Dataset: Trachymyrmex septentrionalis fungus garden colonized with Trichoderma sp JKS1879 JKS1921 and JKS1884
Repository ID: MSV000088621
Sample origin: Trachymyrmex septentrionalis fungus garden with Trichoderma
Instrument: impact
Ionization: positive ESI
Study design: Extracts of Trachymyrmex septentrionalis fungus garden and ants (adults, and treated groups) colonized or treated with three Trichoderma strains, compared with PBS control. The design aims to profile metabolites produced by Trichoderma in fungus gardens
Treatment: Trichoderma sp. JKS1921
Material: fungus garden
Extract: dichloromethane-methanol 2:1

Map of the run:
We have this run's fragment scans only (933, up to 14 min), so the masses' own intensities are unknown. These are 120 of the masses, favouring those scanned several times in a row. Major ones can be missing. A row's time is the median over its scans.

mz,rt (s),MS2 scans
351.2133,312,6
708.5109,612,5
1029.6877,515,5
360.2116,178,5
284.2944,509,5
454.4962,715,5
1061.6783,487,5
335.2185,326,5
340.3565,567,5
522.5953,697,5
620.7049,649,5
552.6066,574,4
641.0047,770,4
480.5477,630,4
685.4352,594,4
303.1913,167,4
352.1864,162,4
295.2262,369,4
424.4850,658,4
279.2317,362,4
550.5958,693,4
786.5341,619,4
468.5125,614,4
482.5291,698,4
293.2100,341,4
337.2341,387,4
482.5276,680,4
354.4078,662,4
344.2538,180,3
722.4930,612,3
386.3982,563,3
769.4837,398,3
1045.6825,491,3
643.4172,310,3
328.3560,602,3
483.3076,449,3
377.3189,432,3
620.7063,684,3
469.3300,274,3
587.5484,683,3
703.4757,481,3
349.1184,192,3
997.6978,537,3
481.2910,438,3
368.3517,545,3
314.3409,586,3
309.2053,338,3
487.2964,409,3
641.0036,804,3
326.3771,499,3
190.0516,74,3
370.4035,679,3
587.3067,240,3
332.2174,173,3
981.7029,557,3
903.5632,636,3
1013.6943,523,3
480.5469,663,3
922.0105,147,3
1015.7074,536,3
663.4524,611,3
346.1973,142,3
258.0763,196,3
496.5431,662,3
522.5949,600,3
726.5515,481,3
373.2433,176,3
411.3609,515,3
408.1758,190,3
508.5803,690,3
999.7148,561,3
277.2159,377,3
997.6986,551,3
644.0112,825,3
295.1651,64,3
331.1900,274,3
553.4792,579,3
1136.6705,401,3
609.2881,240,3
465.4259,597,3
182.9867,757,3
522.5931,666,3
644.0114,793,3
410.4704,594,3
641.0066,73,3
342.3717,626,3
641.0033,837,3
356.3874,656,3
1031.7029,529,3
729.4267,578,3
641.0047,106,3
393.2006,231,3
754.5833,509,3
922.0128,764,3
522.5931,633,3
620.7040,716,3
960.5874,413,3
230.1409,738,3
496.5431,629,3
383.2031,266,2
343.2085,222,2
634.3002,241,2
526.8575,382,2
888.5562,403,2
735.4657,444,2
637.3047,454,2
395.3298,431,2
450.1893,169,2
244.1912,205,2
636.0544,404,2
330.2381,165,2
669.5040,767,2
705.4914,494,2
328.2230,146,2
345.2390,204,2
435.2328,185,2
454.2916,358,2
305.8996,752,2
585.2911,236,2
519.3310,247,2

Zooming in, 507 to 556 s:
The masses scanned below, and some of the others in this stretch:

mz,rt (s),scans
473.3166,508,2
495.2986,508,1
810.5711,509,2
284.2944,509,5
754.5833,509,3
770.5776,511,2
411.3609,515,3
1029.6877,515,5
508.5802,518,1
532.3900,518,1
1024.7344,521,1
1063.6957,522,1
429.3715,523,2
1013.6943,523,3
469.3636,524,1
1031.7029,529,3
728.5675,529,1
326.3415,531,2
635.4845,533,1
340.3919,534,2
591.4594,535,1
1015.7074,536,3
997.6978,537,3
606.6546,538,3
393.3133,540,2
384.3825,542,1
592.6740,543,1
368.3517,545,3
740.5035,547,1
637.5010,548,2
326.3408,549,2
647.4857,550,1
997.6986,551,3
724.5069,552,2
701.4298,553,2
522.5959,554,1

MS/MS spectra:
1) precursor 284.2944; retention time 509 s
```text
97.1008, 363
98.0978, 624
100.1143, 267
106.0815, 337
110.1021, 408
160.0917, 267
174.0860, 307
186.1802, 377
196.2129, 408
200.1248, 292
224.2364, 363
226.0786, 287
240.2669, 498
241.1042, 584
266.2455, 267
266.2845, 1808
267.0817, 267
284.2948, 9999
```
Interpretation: Ion C18H38NO+, likely [M+H]+ of C18H37NO; structure open.

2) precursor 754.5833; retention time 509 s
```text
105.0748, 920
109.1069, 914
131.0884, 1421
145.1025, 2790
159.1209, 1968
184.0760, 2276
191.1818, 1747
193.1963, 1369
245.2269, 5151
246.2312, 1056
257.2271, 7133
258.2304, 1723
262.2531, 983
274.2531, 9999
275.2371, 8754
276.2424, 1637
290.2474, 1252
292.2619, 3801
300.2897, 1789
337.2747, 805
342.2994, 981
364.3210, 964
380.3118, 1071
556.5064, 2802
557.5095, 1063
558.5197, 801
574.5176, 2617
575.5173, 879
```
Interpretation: Ion C43H80NO9+, likely [M+H]+ of C43H79NO9; structure open.
Annotated peaks: 145.1025 = C11H13+ | 184.0760 = C12H10NO+ | 191.1818 = C14H23+ | 193.1963 = C14H25+ | 245.2269 = C18H29+ | 257.2271 = C19H29+ | 262.2531 = C18H32N+ | 274.2531 = C19H32N+ | 275.2371 = C19H31O+ | 300.2897 = C18H38NO2+ | 337.2747 = C21H37O3+ | 364.3210 = C23H42NO2+ | 380.3118 = C27H40O+• | 575.5173 = C41H67O+

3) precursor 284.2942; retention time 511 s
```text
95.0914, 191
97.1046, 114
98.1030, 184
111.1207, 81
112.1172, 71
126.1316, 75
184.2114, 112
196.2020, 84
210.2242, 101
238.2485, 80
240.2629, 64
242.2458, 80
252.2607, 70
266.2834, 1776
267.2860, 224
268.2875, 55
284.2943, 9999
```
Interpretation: Composition C18H38NO+; not identified further. This scan alone may not settle the call.

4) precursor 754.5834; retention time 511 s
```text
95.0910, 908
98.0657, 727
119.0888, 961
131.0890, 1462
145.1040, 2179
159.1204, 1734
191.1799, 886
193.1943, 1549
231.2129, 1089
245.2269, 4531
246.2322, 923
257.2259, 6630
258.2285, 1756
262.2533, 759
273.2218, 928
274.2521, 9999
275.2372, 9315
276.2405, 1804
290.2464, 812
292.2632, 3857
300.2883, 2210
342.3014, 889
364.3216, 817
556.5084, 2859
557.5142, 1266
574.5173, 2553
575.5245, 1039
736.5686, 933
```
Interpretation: Ion C43H80NO9+, likely [M+H]+ of C43H79NO9; structure open. Class: Sphingolipids.
Annotated peaks: 191.1799 = C14H23+ | 231.2129 = C17H27+ | 245.2269 = C18H29+ | 257.2259 = C19H29+ | 262.2533 = C18H32N+ | 273.2218 = C19H29O+ | 275.2372 = C19H31O+ | 292.2632 = C19H34NO+ | 342.3014 = C20H40NO3+ | 364.3216 = C23H42NO2+

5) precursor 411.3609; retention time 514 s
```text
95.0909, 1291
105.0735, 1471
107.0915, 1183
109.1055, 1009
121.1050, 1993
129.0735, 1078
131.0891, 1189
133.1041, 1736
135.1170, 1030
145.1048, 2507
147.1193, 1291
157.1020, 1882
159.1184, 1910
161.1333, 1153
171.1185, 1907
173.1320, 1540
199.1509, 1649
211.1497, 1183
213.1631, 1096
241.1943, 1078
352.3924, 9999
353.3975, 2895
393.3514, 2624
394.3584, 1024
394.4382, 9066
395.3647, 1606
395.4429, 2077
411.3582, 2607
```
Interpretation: Composition C29H47O+; not identified further. This scan alone may not settle the call. Some main peaks are unassigned, so the spectrum may be mixed.

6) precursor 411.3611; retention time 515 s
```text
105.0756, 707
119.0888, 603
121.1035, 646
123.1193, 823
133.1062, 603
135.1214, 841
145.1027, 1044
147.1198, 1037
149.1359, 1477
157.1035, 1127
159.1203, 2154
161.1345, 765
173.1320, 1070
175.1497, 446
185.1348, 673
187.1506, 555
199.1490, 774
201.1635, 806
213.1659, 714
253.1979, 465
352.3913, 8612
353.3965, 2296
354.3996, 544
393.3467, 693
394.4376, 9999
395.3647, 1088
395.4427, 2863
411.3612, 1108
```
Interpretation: Composition C29H47O+; not identified further. This scan alone may not settle the call. Some main peaks are unassigned, so the spectrum may be mixed.

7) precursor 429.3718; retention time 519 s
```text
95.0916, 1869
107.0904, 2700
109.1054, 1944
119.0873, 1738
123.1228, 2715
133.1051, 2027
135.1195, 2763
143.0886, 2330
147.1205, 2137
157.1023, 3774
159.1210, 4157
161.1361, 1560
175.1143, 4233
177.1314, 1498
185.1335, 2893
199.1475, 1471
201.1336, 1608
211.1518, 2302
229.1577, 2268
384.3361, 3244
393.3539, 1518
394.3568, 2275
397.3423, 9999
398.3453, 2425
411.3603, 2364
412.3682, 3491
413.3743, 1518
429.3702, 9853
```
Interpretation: Neutral losses: 2 H2O to 393.3539. Fragments with one fitting formula: 157.1023 C12H13+, 119.0873 C9H11+. No confident formula. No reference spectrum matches.

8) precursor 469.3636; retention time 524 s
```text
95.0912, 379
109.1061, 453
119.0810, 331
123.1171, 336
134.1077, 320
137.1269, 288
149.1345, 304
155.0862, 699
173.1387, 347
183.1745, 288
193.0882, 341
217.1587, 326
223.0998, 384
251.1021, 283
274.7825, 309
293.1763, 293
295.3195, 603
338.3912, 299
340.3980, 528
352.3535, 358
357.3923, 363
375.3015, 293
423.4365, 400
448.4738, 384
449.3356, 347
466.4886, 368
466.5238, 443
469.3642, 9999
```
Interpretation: Composition C29H50NaO3+; not identified further. This ion alone may not settle the call.

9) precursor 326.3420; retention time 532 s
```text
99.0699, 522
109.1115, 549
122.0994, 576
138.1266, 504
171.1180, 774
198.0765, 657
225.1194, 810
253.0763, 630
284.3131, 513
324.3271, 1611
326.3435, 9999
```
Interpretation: Tentative composition C21H44NO+. This scan alone may not settle the call.

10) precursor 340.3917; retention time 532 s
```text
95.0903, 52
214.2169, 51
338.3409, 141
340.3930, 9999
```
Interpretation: Tentative composition C23H50N+. This scan alone may not settle the call.

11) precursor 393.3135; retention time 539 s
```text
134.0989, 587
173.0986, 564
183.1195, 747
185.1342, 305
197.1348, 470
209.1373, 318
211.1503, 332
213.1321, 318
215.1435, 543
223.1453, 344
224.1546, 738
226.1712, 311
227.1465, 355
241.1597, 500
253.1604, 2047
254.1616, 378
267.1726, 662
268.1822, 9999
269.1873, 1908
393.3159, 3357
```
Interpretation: Tentative composition C28H41O+. This scan alone may not settle the call.
Annotated peaks: 197.1348 = C15H17+ | 215.1435 = C15H19O+ | 241.1597 = C17H21O+ | 253.1604 = C18H21O+ | 268.1822 = C19H24O+• | 393.3159 = precursor
Chance of each structure: 0.18 Ergosta-4,6,8(14),22-tetraen-3-one, CC(C)C(C)C=CC(C)C1CCC2=C3C=CC4=CC(=O)CCC4(C)C3CCC21C as [M+H]+ | 0.15 Ergosterol peroxide, CC(C)C(C)C=CC(C)C1CCC2C1(C)CCC1C23C=CC2(CC(O)CCC12C)OO3 as [M+H-2H2O]+ | 0.67 none of these

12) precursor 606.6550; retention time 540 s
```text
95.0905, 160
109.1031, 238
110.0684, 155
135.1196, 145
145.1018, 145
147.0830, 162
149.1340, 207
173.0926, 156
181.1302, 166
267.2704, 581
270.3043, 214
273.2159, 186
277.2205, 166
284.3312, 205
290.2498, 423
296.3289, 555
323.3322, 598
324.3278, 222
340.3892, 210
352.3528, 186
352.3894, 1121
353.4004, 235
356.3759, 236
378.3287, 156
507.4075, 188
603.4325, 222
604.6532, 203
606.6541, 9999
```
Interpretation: Fragments with one fitting formula: 149.1340 C11H17+, 145.1018 C11H13+. No confident formula. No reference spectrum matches.

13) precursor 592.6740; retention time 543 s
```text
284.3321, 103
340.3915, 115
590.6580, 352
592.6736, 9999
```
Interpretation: Composition C41H86N+; not identified further. This scan alone may not settle the call.

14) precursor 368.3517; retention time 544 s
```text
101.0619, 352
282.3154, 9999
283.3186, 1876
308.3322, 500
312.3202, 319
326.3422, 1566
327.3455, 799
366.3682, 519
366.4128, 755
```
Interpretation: Composition C23H46NO2+; not identified further. This scan alone may not settle the call.
Annotated peaks: 282.3154 = C19H40N+ loss of C4H6O2 | 308.3322 = C21H42N+ loss of C2H4O2 | 326.3422 = C21H44NO+ loss of C2H2O

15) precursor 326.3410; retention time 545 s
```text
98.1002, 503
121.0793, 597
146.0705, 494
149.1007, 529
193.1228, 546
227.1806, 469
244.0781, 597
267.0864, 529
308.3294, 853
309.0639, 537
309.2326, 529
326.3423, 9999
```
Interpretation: Tentative composition C21H44NO+. This scan alone may not settle the call.

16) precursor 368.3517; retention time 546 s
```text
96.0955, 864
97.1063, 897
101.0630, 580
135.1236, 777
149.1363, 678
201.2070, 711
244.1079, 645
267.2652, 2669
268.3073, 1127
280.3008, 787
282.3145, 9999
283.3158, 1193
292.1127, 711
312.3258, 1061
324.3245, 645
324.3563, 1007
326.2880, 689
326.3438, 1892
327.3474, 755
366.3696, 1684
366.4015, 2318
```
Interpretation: Tentative composition C23H46NO2+. This scan alone may not settle the call.

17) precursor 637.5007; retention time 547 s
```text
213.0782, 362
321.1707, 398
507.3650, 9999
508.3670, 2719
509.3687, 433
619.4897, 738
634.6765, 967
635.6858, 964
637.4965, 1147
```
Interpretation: Tentative formulas, best first: C33H69N2O9+, score 0.09. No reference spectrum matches.

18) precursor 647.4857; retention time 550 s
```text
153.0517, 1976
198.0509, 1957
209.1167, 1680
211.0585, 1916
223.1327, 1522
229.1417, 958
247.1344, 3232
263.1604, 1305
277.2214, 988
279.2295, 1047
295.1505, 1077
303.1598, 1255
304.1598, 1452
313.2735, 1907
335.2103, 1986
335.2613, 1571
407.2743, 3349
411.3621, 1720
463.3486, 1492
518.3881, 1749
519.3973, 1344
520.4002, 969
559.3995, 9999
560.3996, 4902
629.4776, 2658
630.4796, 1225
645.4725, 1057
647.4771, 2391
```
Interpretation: Tentative composition C37H68NaO7+.
Annotated peaks: 209.1167 = C10H18NaO3+ | 211.0585 = C8H12NaO5+ | 229.1417 = C10H22NaO4+ | 247.1344 = C15H19O3+ | 279.2295 = C16H32NaO2+ | 313.2735 = C19H37O3+ | 335.2103 = C16H31O7+ | 335.2613 = C21H35O3+ | 411.3621 = C27H48NaO+ | 559.3995 = C32H56NaO6+ loss of C5H12O | 629.4776 = C37H66NaO6+ loss of H2O

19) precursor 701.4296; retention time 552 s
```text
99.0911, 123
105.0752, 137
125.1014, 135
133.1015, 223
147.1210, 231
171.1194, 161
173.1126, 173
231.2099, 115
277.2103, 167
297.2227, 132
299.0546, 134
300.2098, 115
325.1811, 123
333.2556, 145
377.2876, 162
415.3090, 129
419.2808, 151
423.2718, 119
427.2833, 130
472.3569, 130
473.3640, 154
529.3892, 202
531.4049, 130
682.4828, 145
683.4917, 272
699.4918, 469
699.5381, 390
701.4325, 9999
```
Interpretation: Fragments with one fitting formula: 133.1015 C10H13+, 99.0911 C5H11N2+. No confident formula. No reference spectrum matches.

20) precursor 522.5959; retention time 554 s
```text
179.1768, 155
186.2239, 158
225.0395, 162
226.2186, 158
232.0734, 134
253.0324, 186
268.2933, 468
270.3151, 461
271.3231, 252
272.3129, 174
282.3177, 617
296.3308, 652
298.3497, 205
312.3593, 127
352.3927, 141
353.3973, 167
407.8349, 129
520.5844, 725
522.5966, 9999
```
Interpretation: Composition C36H76N+; not identified further.

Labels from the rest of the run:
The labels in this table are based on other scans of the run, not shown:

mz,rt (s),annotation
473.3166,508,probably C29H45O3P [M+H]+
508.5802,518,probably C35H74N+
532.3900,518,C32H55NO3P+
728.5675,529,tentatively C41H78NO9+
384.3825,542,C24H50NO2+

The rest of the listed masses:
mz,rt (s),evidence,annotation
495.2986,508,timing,probably [M+Na]+ of the molecule that gives 473.3166 (C29H45O3P)
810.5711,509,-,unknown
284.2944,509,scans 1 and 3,probably C18H37NO [M+H]+
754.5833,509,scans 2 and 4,probably C43H79NO9 [M+H]+
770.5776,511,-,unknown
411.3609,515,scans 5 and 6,probably C29H47O+ (the spectrum may be mixed)
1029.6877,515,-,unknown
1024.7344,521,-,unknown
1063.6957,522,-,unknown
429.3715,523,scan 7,unknown
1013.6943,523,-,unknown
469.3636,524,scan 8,probably C29H50NaO3+
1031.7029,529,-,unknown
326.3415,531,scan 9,tentatively C21H44NO+
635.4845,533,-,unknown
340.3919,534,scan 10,tentatively C23H50N+
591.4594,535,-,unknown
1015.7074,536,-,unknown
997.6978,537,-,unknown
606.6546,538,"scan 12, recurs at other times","unknown (perhaps background, or a peak's tail)"
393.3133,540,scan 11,tentatively C28H41O+
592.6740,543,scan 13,probably C41H86N+
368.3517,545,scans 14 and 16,probably C23H46NO2+
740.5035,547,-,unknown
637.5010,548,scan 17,unknown
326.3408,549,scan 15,tentatively C21H44NO+
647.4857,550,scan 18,tentatively C37H68NaO7+
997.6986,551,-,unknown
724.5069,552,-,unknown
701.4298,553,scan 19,unknown
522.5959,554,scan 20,probably C36H76N+

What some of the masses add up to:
- At 508 s, 2 masses probably come from one molecule, C29H45O3P: 473.3166 [M+H]+ and 495.2986 [M+Na]+.